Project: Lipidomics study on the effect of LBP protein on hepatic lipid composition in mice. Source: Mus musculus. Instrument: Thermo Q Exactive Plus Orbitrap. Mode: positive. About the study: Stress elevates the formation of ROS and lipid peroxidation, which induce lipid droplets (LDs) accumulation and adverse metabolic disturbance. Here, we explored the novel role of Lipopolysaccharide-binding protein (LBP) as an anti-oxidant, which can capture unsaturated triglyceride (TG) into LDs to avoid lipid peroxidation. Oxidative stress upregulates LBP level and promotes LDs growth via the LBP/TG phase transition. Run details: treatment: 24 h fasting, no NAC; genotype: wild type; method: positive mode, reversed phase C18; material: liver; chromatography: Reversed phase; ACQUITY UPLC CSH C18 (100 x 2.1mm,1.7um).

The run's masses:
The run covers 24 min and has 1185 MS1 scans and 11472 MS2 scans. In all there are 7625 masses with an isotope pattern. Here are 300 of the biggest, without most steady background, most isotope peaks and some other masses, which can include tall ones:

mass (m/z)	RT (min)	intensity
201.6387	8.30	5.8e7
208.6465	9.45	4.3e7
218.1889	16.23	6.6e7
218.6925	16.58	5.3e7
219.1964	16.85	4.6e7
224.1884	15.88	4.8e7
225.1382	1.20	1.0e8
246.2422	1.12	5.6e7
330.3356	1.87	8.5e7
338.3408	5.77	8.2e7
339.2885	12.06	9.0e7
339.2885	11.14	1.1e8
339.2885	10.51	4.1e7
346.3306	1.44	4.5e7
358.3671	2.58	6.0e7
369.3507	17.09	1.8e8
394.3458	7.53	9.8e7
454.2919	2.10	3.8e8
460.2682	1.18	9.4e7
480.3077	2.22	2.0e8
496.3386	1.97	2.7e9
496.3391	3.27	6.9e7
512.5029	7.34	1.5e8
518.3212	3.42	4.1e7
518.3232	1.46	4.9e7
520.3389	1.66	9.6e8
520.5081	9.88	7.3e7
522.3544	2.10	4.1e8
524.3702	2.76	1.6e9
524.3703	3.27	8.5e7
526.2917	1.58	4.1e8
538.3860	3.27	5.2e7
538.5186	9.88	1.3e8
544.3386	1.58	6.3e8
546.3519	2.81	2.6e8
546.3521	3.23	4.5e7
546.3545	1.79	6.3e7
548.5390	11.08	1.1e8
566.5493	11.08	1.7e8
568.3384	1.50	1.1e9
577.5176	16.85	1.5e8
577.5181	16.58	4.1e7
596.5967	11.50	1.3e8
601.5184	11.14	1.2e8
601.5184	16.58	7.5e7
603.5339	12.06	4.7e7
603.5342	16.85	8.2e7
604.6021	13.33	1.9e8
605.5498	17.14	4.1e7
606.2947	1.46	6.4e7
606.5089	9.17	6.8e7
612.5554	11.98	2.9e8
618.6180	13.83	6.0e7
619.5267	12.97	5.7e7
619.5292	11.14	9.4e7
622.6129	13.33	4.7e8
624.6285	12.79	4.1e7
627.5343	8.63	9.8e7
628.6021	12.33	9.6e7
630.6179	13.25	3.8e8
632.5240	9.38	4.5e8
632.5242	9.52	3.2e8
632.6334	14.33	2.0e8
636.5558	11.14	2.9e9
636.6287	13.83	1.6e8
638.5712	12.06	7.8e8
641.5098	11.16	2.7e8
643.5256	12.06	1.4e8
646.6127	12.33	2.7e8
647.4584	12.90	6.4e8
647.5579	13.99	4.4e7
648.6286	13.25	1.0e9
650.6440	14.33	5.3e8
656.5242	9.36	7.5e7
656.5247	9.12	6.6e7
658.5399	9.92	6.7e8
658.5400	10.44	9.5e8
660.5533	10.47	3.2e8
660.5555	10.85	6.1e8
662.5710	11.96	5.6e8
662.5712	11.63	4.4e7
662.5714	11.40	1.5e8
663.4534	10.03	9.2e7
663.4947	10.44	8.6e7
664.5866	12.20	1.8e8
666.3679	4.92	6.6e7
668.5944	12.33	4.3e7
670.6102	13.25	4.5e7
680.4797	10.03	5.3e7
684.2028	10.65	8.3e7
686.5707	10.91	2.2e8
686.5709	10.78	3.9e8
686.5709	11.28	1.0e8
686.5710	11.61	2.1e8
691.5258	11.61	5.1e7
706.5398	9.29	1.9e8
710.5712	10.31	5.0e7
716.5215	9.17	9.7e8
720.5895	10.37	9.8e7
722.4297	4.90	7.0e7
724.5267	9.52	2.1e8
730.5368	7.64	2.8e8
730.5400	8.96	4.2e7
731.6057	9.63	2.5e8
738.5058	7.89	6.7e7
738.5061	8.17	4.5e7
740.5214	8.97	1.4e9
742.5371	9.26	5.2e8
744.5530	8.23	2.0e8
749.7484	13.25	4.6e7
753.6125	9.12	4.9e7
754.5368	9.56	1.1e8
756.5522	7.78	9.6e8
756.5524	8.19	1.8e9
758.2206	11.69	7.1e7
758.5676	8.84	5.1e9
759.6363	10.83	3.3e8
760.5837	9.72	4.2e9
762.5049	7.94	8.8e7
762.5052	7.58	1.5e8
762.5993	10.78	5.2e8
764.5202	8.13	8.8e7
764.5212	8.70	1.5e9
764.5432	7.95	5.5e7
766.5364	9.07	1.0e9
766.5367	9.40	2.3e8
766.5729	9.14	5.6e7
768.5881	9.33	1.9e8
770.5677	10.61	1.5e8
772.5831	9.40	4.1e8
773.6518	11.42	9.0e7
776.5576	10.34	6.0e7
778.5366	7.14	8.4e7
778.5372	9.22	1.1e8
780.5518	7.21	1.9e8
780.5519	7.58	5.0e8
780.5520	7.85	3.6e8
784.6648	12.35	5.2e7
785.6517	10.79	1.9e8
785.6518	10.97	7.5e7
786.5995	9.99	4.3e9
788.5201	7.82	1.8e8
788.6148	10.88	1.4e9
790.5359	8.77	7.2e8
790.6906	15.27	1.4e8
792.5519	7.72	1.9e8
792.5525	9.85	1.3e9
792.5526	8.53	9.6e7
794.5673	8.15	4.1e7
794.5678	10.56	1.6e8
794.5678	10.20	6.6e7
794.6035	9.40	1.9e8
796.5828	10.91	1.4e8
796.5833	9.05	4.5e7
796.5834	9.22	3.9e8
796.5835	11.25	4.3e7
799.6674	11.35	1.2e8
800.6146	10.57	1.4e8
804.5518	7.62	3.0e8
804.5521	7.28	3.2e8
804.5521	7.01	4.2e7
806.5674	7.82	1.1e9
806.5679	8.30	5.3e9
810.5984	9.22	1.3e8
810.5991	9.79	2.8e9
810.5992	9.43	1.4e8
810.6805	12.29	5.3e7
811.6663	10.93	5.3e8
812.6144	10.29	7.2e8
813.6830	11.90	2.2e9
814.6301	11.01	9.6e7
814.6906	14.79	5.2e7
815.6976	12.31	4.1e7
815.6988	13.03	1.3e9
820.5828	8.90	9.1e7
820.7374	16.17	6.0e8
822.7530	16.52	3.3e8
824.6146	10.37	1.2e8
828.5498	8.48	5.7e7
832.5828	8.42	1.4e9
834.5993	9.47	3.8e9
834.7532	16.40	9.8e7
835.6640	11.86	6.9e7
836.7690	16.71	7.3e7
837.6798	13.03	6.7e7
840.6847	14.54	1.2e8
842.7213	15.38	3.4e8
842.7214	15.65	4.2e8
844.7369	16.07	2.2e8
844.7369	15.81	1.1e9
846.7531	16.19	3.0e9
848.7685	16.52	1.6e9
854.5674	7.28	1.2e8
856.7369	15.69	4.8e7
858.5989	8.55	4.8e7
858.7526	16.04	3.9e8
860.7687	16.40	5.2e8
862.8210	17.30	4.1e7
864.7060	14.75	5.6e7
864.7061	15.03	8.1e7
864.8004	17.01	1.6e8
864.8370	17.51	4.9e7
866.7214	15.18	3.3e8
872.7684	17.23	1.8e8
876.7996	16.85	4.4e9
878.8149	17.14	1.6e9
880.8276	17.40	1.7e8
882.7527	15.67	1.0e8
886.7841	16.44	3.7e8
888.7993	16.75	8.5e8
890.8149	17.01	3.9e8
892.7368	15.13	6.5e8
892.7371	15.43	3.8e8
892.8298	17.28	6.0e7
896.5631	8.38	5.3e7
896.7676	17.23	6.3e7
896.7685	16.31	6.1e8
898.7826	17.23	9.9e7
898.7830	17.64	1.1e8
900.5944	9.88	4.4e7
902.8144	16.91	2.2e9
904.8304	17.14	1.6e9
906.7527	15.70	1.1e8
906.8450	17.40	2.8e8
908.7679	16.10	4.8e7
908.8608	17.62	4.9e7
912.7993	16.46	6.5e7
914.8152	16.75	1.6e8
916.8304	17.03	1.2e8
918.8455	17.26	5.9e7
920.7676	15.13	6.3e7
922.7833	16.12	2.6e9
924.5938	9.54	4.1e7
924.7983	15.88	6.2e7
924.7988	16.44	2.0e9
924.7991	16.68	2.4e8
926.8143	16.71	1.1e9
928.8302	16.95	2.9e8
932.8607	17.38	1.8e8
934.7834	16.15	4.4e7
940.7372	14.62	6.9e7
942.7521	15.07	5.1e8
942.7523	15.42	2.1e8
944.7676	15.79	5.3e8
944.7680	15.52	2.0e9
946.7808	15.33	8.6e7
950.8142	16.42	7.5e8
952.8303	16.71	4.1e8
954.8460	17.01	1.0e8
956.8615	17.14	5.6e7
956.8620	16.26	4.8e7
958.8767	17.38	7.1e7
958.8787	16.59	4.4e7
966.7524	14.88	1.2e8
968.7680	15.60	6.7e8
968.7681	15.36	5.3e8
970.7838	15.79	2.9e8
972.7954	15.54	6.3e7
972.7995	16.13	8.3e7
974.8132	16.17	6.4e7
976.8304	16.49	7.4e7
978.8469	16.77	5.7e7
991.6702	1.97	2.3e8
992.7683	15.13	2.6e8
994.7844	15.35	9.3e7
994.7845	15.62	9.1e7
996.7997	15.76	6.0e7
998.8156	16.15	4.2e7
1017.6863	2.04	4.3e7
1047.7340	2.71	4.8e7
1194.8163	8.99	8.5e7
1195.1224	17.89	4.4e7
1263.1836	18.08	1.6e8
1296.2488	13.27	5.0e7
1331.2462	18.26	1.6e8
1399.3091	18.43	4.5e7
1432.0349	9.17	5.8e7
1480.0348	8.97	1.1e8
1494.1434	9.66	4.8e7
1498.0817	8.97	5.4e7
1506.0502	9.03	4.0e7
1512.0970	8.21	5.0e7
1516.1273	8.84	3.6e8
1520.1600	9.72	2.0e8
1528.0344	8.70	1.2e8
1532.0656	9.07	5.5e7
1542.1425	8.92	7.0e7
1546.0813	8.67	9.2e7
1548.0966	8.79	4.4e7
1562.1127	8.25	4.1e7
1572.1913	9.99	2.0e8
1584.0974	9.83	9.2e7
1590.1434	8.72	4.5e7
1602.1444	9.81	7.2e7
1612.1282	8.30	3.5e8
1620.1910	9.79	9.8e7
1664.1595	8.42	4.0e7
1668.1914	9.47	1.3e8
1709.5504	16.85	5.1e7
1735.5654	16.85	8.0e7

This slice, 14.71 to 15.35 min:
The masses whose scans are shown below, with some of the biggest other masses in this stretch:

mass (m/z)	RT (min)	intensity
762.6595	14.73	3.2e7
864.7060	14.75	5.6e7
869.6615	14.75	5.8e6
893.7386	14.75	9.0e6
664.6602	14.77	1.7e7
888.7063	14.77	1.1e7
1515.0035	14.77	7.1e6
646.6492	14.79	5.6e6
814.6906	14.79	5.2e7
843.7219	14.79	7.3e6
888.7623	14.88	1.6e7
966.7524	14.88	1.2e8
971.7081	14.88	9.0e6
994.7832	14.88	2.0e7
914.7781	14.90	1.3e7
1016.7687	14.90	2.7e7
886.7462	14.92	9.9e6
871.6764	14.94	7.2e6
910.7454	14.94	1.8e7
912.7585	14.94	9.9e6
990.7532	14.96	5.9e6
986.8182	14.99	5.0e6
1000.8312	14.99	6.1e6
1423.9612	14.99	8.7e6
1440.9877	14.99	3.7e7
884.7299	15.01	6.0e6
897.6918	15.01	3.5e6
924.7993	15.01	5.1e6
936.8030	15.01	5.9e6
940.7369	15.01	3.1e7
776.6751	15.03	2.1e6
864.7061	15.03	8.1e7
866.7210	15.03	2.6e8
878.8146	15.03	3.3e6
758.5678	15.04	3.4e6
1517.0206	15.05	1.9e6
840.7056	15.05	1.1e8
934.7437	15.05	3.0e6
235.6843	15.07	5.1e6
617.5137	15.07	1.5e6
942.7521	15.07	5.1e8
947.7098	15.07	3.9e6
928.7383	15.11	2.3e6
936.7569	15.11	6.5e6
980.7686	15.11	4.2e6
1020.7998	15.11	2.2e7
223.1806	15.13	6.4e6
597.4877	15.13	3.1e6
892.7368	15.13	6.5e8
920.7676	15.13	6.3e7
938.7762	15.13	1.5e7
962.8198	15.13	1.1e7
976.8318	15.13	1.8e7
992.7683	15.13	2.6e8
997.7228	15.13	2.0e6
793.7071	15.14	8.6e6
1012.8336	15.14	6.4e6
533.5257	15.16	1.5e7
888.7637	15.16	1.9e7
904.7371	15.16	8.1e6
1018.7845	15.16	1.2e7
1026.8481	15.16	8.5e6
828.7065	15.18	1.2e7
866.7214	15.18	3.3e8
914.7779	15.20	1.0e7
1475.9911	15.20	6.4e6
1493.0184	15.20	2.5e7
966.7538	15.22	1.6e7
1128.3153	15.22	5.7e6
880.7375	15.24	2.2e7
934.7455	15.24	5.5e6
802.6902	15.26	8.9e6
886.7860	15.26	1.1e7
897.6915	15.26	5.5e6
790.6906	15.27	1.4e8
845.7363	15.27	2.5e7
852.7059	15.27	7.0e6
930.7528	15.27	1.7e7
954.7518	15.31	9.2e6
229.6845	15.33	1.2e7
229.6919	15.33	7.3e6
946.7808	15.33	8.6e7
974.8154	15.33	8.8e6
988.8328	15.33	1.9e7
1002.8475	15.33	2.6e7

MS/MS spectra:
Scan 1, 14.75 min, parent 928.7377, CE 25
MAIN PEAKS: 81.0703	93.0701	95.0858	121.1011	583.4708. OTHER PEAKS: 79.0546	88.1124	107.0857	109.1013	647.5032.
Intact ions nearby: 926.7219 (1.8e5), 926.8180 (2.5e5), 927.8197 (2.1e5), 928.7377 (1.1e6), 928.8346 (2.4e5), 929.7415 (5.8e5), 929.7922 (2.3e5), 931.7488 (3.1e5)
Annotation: Ion formula C60H98NO6+; adduct and structure open. Likely class: Glycerolipids.
Assigned peaks: 647.5032 = C43H67O4+ | 583.4708 = C38H63O4+ | 121.1011 = C9H13+ | 109.1013 = C8H13+ | 107.0857 = C8H11+ | 95.0858 = C7H11+ | 93.0701 = C7H9+ | 81.0703 = C6H9+ | 79.0546 = C6H7+

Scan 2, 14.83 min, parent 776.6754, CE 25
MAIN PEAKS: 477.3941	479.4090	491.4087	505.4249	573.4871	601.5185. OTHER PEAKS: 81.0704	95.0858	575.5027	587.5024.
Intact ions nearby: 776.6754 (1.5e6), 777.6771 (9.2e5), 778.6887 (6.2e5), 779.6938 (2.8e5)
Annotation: Level 3: TG 45:3 | C48H86O6 | [M+NH4]+.
Assigned peaks: 601.5185 = C39H69O4+ | 587.5024 = C38H67O4+ | 575.5027 = C37H67O4+ | 573.4871 = C37H65O4+ | 505.4249 = C32H57O4+ | 491.4087 = C31H55O4+ | 479.4090 = C30H55O4+ | 477.3941 = C30H53O4+ | 95.0858 = C7H11+ | 81.0704 = C6H9+

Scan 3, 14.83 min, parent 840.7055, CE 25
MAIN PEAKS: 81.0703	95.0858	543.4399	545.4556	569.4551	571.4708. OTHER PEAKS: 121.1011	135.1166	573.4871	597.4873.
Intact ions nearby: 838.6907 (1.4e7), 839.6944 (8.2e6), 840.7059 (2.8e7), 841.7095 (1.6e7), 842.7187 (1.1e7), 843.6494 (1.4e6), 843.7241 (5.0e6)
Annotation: triacylglycerol; TG 50:6; C53H90O6; [M+NH4]+.
Assigned peaks: 597.4873 = C39H65O4+ | 573.4871 = C37H65O4+ | 571.4708 = C37H63O4+ | 569.4551 = C37H61O4+ | 545.4556 = C35H61O4+ | 543.4399 = C35H59O4+ | 135.1166 = C10H15+ | 121.1011 = C9H13+ | 95.0858 = C7H11+ | 81.0703 = C6H9+

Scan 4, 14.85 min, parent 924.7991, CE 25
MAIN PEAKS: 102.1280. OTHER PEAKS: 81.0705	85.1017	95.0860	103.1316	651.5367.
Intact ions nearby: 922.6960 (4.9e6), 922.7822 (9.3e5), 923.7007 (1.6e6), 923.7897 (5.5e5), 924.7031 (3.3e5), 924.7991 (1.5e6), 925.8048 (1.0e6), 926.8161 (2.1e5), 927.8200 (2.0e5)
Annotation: Ion formula C59H106NO6+; adduct and structure open. Likely class: Glycerolipids.

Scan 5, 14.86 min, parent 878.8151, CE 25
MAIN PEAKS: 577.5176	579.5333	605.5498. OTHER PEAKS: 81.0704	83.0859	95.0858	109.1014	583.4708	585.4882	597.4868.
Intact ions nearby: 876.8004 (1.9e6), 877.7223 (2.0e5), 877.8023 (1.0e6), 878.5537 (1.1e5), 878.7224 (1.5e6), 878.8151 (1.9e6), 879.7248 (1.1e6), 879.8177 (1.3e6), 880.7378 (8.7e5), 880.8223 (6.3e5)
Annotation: Level 3: TG 52:1 | C55H104O6 | [M+NH4]+.
Assigned peaks: 605.5498 = C39H73O4+ | 579.5333 = C37H71O4+ | 577.5176 = C37H69O4+ | 109.1014 = C8H13+ | 95.0858 = C7H11+ | 83.0859 = C6H11+ | 81.0704 = C6H9+

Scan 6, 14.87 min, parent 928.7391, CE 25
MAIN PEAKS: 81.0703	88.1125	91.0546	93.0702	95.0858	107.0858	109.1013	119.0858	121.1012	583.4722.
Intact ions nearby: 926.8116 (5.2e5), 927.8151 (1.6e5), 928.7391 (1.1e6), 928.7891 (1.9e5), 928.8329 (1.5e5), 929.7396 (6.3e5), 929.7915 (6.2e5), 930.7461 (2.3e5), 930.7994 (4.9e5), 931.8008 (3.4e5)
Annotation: Ion formula C60H98NO6+; adduct and structure open. Likely class: Glycerolipids.
Assigned peaks: 583.4722 = C38H63O4+ | 121.1012 = C9H13+ | 119.0858 = C9H11+ | 109.1013 = C8H13+ | 107.0858 = C8H11+ | 95.0858 = C7H11+ | 93.0702 = C7H9+ | 91.0546 = C7H7+ | 81.0703 = C6H9+

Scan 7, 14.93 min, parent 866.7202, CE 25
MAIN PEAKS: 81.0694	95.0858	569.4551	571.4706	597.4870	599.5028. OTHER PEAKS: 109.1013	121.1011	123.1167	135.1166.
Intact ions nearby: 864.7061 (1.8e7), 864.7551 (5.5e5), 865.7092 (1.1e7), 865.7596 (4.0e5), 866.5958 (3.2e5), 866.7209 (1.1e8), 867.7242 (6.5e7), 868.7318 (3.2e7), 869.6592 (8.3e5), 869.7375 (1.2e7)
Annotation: Level 3: TG 52:7 | C55H92O6 | [M+NH4]+.
Assigned peaks: 599.5028 = C39H67O4+ | 597.4870 = C39H65O4+ | 571.4706 = C37H63O4+ | 569.4551 = C37H61O4+ | 135.1166 = C10H15+ | 123.1167 = C9H15+ | 121.1011 = C9H13+ | 109.1013 = C8H13+ | 95.0858 = C7H11+ | 81.0694 = C6H9+

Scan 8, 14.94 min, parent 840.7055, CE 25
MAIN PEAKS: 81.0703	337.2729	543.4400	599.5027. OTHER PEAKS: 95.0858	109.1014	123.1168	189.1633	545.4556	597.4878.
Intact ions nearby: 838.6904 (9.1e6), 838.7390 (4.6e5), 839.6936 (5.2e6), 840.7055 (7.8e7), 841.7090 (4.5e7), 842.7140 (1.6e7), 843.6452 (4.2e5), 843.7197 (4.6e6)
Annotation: Level 3: TG 50:6 | C53H90O6 | [M+NH4]+.
Assigned peaks: 599.5027 = C39H67O4+ | 597.4878 = C39H65O4+ | 545.4556 = C35H61O4+ | 543.4400 = C35H59O4+ | 337.2729 = C21H37O3+ | 189.1633 = C14H21+ | 123.1168 = C9H15+ | 109.1014 = C8H13+ | 95.0858 = C7H11+ | 81.0703 = C6H9+

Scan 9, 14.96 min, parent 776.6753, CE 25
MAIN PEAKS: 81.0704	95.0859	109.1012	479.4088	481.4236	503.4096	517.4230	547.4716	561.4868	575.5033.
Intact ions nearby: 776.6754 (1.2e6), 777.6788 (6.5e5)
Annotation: Lipid: TG 45:3 (C48H86O6, [M+NH4]+).
Assigned peaks: 575.5033 = C37H67O4+ | 561.4868 = C36H65O4+ | 547.4716 = C35H63O4+ | 503.4096 = C32H55O4+ | 479.4088 = C30H55O4+ | 109.1012 = C8H13+ | 95.0859 = C7H11+ | 81.0704 = C6H9+

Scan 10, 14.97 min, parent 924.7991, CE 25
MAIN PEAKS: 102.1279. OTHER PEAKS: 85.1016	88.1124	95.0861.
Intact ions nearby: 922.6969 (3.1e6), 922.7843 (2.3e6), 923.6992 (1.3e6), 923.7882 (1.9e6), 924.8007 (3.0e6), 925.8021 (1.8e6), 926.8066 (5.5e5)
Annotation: Ion formula C59H106NO6+; adduct and structure open. Likely class: Glycerolipids.

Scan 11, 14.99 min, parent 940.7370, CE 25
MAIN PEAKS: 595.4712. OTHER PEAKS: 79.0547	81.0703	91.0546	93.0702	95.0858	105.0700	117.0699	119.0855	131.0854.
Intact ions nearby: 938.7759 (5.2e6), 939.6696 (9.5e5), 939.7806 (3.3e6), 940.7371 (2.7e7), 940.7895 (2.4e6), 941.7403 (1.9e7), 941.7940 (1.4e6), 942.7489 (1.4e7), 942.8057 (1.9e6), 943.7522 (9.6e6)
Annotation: Level 3: TG 58:12 | C61H94O6 | [M+NH4]+.
Assigned peaks: 595.4712 = C39H63O4+ | 131.0854 = C10H11+ | 119.0855 = C9H11+ | 117.0699 = C9H9+ | 105.0700 = C8H9+ | 95.0858 = C7H11+ | 93.0702 = C7H9+ | 91.0546 = C7H7+ | 81.0703 = C6H9+ | 79.0547 = C6H7+

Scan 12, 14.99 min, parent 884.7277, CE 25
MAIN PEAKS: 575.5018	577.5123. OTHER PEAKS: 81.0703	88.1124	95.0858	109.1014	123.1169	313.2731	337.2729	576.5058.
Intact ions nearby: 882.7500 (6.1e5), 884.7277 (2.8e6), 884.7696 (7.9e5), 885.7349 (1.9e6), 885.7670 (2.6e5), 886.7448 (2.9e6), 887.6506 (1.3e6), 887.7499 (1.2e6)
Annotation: Best ion formula, uncertain: C53H99NNaO7+. Another ion of the same compound would help confirm this.
Assigned peaks: 575.5018 = C35H68NaO4+ | 313.2731 = C19H37O3+ | 123.1169 = C9H15+ | 109.1014 = C8H13+ | 95.0858 = C7H11+ | 88.1124 = C5H14N+ | 81.0703 = C6H9+

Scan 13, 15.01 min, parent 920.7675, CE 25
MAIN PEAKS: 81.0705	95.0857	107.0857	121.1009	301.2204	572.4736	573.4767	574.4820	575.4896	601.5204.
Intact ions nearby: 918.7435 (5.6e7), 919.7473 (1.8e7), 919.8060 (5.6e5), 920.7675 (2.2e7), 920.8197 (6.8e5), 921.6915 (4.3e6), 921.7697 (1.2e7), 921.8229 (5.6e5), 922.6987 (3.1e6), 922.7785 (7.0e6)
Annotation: Best ion formula, uncertain: C59H102NO6+. Likely class: Glycerolipids.
Assigned peaks: 601.5204 = C39H69O4+ | 575.4896 = C36H65NO4+• | 574.4820 = C36H64NO4+ | 573.4767 = C36H63NO4+• | 121.1009 = C9H13+ | 107.0857 = C8H11+ | 95.0857 = C7H11+ | 81.0705 = C6H9+

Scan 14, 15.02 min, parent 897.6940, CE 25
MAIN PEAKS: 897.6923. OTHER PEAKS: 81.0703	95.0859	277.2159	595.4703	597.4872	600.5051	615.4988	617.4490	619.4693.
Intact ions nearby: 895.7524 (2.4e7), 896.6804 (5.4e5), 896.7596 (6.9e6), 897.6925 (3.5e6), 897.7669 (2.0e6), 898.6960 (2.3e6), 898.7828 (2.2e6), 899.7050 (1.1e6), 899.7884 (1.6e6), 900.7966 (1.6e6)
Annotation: Likely formula C57H94O6 ([M+Na]+, ion C57H94NaO6+). Likely class: Glycerolipids.
Assigned peaks: 897.6923 = C57H94NaO6+ (precursor) | 619.4693 = C39H64NaO4+ | 595.4703 = C37H64NaO4+ | 277.2159 = C18H29O2+ | 95.0859 = C7H11+ | 81.0703 = C6H9+

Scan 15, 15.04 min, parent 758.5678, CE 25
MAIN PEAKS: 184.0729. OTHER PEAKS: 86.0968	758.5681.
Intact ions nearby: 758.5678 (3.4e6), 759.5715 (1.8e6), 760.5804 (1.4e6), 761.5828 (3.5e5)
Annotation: [M+H]+ of PC 34:2, C42H80NO8P.
Assigned peaks: 758.5681 = C42H81NO8P+ (precursor) | 184.0729 = C5H15NO4P+

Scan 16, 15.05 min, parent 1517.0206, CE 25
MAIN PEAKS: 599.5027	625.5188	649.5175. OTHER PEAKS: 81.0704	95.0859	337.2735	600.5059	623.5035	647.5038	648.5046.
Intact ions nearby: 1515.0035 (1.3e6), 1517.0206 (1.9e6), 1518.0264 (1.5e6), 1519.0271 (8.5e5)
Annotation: Best ion formula, uncertain: C85H148NO17P2+. Some main peaks are unassigned, so the spectrum may be mixed.

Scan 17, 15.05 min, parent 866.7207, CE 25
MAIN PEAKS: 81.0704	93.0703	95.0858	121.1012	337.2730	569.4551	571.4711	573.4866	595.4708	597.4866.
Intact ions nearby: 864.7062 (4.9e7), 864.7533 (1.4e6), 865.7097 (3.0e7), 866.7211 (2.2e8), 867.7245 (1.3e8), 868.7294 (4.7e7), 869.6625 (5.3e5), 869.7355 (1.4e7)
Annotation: triacylglycerol; TG 52:7; C55H92O6; [M+NH4]+. Sum composition; the individual chains are not resolved.
Assigned peaks: 597.4866 = C39H65O4+ | 595.4708 = C39H63O4+ | 573.4866 = C37H65O4+ | 571.4711 = C37H63O4+ | 569.4551 = C37H61O4+ | 337.2730 = C21H37O3+ | 121.1012 = C9H13+ | 95.0858 = C7H11+ | 93.0703 = C7H9+ | 81.0704 = C6H9+

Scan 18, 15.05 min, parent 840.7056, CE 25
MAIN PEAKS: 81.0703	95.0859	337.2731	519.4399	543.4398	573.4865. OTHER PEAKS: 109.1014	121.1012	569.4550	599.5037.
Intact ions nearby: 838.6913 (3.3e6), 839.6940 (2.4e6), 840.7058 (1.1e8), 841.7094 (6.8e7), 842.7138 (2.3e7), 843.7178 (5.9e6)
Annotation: Level 3: TG 50:6 | C53H90O6 | [M+NH4]+.
Assigned peaks: 599.5037 = C39H67O4+ | 573.4865 = C37H65O4+ | 569.4550 = C37H61O4+ | 543.4398 = C35H59O4+ | 519.4399 = C33H59O4+ | 337.2731 = C21H37O3+ | 121.1012 = C9H13+ | 109.1014 = C8H13+ | 95.0859 = C7H11+ | 81.0703 = C6H9+

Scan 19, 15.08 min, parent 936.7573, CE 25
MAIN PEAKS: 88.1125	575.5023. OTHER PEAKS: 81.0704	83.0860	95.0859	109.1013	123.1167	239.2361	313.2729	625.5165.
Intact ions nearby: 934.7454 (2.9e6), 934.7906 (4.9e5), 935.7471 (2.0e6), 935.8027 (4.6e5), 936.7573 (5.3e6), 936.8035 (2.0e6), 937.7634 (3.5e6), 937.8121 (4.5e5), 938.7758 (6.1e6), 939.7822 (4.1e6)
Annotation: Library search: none. No formula scored well. By mass alone: 123.1167 C9H15+, 109.1013 C8H13+, 95.0859 C7H11+, 88.1125 C5H14N+, 83.0860 C6H11+, 81.0704 C6H9+.

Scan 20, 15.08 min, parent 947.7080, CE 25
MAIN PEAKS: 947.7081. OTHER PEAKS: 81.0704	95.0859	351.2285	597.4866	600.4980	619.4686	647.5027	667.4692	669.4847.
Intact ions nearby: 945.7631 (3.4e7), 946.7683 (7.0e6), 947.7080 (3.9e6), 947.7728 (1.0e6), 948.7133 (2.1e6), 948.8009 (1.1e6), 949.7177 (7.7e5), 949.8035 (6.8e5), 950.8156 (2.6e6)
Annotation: Best ion formula, uncertain: C61H96NaO6+.
Assigned peaks: 947.7081 = C61H96NaO6+ (precursor) | 669.4847 = C43H66NaO4+ | 667.4692 = C43H64NaO4+ | 619.4686 = C39H64NaO4+ | 351.2285 = C22H32NaO2+ | 95.0859 = C7H11+ | 81.0704 = C6H9+

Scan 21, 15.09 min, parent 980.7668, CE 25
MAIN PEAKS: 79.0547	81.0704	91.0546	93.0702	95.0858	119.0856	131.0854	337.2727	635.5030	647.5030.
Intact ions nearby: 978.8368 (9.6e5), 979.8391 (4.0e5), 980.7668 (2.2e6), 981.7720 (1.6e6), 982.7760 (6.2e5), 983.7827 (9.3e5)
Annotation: Ion formula C64H102NO6+; adduct and structure open. Likely class: Glycerolipids.
Assigned peaks: 647.5030 = C43H67O4+ | 635.5030 = C42H67O4+ | 131.0854 = C10H11+ | 119.0856 = C9H11+ | 95.0858 = C7H11+ | 93.0702 = C7H9+ | 91.0546 = C7H7+ | 81.0704 = C6H9+ | 79.0547 = C6H7+

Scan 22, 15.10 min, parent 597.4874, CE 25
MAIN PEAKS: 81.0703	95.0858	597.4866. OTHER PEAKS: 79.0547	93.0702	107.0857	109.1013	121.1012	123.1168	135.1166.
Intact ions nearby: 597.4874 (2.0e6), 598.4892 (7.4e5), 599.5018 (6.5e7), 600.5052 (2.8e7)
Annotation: This mass peaks at the same time as that of scan 3, whose fragments include this mass, so it may be a piece formed before the scan. Going by this scan only: Ion formula C39H65O4+; adduct and structure open. Likely class: Glycerolipids.
Assigned peaks: 597.4866 = C39H65O4+ (precursor) | 135.1166 = C10H15+ | 123.1168 = C9H15+ | 121.1012 = C9H13+ | 109.1013 = C8H13+ | 107.0857 = C8H11+ | 95.0858 = C7H11+ | 93.0702 = C7H9+ | 81.0703 = C6H9+ | 79.0547 = C6H7+

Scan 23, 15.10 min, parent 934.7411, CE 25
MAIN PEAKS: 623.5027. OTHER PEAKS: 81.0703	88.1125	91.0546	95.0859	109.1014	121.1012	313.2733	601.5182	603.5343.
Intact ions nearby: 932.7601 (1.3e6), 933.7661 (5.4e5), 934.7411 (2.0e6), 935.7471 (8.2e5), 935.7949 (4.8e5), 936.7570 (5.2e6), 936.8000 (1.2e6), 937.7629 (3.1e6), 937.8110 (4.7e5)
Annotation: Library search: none. No formula scored well. By mass alone: 121.1012 C9H13+, 109.1014 C8H13+, 95.0859 C7H11+, 91.0546 C7H7+, 88.1125 C5H14N+, 81.0703 C6H9+.

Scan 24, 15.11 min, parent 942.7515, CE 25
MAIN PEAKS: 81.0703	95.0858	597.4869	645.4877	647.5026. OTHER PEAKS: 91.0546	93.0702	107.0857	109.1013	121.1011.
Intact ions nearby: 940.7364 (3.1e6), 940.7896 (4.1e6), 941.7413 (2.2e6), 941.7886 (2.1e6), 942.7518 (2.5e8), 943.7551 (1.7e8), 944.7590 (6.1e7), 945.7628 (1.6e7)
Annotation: [M+NH4]+ of TG 58:11, C61H96O6 (rule-based lipid annotation).
Assigned peaks: 647.5026 = C43H67O4+ | 645.4877 = C43H65O4+ | 597.4869 = C39H65O4+ | 121.1011 = C9H13+ | 109.1013 = C8H13+ | 107.0857 = C8H11+ | 95.0858 = C7H11+ | 93.0702 = C7H9+ | 91.0546 = C7H7+ | 81.0703 = C6H9+

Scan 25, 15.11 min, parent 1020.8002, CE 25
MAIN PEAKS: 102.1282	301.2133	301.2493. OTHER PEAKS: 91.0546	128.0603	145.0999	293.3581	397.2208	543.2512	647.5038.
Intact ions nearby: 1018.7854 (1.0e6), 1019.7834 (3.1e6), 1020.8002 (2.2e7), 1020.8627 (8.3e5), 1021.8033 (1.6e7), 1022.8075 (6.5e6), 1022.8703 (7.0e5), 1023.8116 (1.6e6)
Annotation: Best ion formula, uncertain: C67H106NO6+. A better scan would help confirm this.

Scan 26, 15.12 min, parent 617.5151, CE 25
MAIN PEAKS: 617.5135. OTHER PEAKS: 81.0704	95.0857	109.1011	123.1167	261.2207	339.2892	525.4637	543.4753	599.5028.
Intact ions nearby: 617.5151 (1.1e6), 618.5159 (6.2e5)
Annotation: Best ion formula, uncertain: C39H69O5+.
Assigned peaks: 617.5135 = C39H69O5+ (precursor) | 599.5028 = C39H67O4+ | 339.2892 = C21H39O3+ | 261.2207 = C18H29O+ | 123.1167 = C9H15+ | 109.1011 = C8H13+ | 95.0857 = C7H11+ | 81.0704 = C6H9+

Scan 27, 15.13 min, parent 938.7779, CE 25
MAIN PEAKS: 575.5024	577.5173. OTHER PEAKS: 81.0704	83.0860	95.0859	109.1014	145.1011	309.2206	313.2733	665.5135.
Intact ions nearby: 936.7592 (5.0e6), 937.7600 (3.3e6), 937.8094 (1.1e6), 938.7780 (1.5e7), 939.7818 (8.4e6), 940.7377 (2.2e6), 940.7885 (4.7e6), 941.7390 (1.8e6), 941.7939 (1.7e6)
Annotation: Best ion formula, uncertain: C57H105NNaO7+. Another ion of the same compound would help confirm this.
Assigned peaks: 665.5135 = C41H70NaO5+ | 577.5173 = C35H70NaO4+ | 313.2733 = C19H37O3+ | 145.1011 = C11H13+ | 109.1014 = C8H13+ | 95.0859 = C7H11+ | 83.0860 = C6H11+ | 81.0704 = C6H9+

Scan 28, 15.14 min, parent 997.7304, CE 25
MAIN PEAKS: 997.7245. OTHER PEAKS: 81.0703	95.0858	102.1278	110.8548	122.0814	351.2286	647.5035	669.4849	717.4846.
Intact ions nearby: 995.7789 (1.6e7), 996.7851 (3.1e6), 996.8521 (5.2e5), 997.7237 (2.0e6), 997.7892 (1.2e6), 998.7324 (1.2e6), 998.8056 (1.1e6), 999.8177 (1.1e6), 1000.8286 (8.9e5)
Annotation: Best ion formula, uncertain: C65H98NaO6+.
Assigned peaks: 997.7245 = C65H98NaO6+ (precursor) | 717.4846 = C47H66NaO4+ | 669.4849 = C43H66NaO4+ | 351.2286 = C22H32NaO2+ | 95.0858 = C7H11+ | 81.0703 = C6H9+

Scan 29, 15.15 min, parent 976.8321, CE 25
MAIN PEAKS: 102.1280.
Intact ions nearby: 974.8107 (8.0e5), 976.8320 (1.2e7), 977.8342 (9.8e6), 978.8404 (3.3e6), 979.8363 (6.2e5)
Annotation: Best ion formula, uncertain: C63H110NO6+.
Assigned peaks: 102.1280 = C6H16N+

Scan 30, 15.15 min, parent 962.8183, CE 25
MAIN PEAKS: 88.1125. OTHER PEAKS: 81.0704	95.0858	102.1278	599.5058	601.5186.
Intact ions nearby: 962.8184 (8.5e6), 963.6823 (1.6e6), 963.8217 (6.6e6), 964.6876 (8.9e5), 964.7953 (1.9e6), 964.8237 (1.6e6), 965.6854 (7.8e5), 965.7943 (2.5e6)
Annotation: Best ion formula, uncertain: C62H108NO6+.
Assigned peaks: 601.5186 = C39H69O4+

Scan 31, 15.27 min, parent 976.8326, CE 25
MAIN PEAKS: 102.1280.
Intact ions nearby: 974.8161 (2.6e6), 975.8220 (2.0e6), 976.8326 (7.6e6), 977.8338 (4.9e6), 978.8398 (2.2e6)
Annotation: Best ion formula, uncertain: C63H110NO6+.

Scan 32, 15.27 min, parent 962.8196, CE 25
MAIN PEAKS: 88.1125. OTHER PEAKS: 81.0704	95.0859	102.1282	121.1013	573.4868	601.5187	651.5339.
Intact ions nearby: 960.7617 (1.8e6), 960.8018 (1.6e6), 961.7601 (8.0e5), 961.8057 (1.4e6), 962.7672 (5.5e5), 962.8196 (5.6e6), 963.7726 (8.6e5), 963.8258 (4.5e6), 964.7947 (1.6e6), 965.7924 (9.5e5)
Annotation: Best ion formula, uncertain: C62H108NO6+. A better scan would help confirm this.
Assigned peaks: 651.5339 = C43H71O4+ | 601.5187 = C39H69O4+ | 573.4868 = C37H65O4+ | 95.0859 = C7H11+

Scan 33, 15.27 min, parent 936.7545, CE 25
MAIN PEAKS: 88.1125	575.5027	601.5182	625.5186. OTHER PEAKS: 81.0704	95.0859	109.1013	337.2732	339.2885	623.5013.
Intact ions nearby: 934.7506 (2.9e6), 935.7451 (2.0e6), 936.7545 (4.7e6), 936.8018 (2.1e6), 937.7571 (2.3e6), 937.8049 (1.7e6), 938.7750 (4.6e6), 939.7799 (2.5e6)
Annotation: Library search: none. No formula scored well. By mass alone: 109.1013 C8H13+, 95.0859 C7H11+, 88.1125 C5H14N+, 81.0704 C6H9+.

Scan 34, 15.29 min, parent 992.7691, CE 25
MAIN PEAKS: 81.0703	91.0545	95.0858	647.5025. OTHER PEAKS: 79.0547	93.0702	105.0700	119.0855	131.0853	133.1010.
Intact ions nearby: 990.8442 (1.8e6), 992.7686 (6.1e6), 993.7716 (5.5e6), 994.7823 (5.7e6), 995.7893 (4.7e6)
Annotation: Likely formula C65H98O6 ([M+NH4]+, ion C65H102NO6+). Likely class: Glycerolipids.
Assigned peaks: 647.5025 = C43H67O4+ | 133.1010 = C10H13+ | 131.0853 = C10H11+ | 119.0855 = C9H11+ | 105.0700 = C8H9+ | 95.0858 = C7H11+ | 93.0702 = C7H9+ | 91.0545 = C7H7+ | 81.0703 = C6H9+ | 79.0547 = C6H7+

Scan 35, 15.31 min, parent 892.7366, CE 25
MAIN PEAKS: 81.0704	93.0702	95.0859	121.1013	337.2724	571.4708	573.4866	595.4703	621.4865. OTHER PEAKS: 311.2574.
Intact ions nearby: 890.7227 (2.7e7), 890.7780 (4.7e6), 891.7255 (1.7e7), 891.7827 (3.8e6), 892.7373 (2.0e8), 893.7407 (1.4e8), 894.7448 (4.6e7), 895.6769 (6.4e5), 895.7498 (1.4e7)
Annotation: Ion formula C55H99NNaO6+; adduct and structure open. Another ion of the same compound would help confirm this.
Assigned peaks: 621.4865 = C39H66NaO4+ | 595.4703 = C37H64NaO4+ | 337.2724 = C19H38NaO3+ | 121.1013 = C9H13+ | 95.0859 = C7H11+ | 93.0702 = C7H9+ | 81.0704 = C6H9+

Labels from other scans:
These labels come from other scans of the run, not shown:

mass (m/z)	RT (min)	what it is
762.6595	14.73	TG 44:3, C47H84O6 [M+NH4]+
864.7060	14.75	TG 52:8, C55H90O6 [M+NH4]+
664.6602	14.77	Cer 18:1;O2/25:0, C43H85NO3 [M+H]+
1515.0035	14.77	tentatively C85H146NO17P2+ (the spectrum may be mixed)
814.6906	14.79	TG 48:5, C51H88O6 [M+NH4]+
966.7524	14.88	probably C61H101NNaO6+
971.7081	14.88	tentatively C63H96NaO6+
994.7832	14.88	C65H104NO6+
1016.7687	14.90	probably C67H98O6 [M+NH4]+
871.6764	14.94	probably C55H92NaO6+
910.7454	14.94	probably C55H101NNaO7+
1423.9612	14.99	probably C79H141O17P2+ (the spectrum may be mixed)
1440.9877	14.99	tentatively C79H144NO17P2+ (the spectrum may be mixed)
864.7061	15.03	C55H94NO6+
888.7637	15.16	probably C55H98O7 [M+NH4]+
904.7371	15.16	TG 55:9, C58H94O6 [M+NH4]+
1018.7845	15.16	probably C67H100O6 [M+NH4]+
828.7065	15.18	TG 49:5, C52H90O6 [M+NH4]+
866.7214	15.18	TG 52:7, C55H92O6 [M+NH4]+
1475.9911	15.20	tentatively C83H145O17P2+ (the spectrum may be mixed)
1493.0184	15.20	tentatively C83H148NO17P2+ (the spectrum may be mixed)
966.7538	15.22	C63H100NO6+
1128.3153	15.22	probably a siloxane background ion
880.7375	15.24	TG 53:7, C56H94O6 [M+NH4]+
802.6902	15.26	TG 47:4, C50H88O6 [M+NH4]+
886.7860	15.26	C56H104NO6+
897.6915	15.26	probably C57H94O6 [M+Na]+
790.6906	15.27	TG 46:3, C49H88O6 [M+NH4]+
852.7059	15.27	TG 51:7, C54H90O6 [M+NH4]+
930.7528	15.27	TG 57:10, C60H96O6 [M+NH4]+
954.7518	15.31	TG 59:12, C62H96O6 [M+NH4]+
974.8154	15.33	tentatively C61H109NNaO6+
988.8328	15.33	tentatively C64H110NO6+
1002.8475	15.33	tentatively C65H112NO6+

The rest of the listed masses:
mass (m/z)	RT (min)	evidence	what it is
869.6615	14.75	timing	probably [M+Na]+ of the molecule that gives 864.7060 (TG 52:8)
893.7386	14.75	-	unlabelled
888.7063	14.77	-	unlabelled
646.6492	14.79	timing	probably [M+H-H2O]+ of the molecule that gives 664.6602 (Cer 18:1;O2/25:0)
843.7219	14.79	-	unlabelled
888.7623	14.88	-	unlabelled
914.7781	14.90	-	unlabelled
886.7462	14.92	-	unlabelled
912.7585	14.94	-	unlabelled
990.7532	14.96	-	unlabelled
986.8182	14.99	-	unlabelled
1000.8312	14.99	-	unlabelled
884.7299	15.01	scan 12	tentatively C53H99NNaO7+
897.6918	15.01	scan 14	probably C57H94O6 [M+Na]+
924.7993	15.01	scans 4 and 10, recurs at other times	C59H106NO6+ (perhaps background, or a peak's tail)
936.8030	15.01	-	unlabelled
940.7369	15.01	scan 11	TG 58:12, C61H94O6 [M+NH4]+
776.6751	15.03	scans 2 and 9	TG 45:3, C48H86O6 [M+NH4]+
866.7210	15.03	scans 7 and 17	TG 52:7, C55H92O6 [M+NH4]+
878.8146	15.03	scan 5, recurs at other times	TG 52:1, C55H104O6 [M+NH4]+ (perhaps background, or a peak's tail)
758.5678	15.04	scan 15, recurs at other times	PC 34:2, C42H80NO8P [M+H]+ (perhaps background, or a peak's tail)
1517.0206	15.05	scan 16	tentatively C85H148NO17P2+ (the spectrum may be mixed)
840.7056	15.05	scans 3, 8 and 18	TG 50:6, C53H90O6 [M+NH4]+
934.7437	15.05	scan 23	unlabelled
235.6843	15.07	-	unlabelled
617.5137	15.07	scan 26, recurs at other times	tentatively C39H69O5+ (perhaps background, or a peak's tail)
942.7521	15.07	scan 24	TG 58:11, C61H96O6 [M+NH4]+
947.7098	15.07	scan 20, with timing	probably [M+Na]+ of the molecule that gives 942.7521 (TG 58:11)
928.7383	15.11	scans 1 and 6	C60H98NO6+
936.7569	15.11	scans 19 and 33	unlabelled
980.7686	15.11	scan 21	C64H102NO6+
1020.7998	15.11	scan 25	tentatively C67H106NO6+
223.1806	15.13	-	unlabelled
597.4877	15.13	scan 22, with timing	C39H65O4+, probably an in-source fragment of the molecule that gives 840.7056 (TG 50:6)
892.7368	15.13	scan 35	probably C55H99NNaO6+
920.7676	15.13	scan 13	tentatively C59H102NO6+
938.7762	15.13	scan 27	tentatively C57H105NNaO7+
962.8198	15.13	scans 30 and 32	tentatively C62H108NO6+
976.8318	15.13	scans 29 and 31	tentatively C63H110NO6+
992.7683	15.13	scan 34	probably C65H98O6 [M+NH4]+
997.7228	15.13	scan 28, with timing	probably [M+Na]+ of the molecule that gives 992.7683 (C65H98O6)
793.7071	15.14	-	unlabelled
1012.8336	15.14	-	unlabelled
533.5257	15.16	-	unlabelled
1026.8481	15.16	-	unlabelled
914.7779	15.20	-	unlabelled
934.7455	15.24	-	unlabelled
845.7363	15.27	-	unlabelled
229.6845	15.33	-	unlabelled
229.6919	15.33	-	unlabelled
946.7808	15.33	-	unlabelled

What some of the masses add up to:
- At 14.75 min, 2 masses probably come from one molecule, TG 52:8 (C55H90O6): 864.7060 [M+NH4]+ and 869.6615 [M+Na]+.
- At 14.77 min, 2 masses probably come from one molecule, Cer 18:1;O2/25:0 (C43H85NO3): 664.6602 [M+H]+ and 646.6492 [M+H-H2O]+.
- At 15.05 min, 2 masses probably come from one molecule, TG 50:6 (C53H90O6): 840.7056 [M+NH4]+ and 597.4877 fragment.
- At 15.07 min, 2 masses probably come from one molecule, TG 58:11 (C61H96O6): 942.7521 [M+NH4]+ and 947.7098 [M+Na]+.
- At 15.13 min, 2 masses probably come from one molecule, C65H98O6: 992.7683 [M+NH4]+ and 997.7228 [M+Na]+.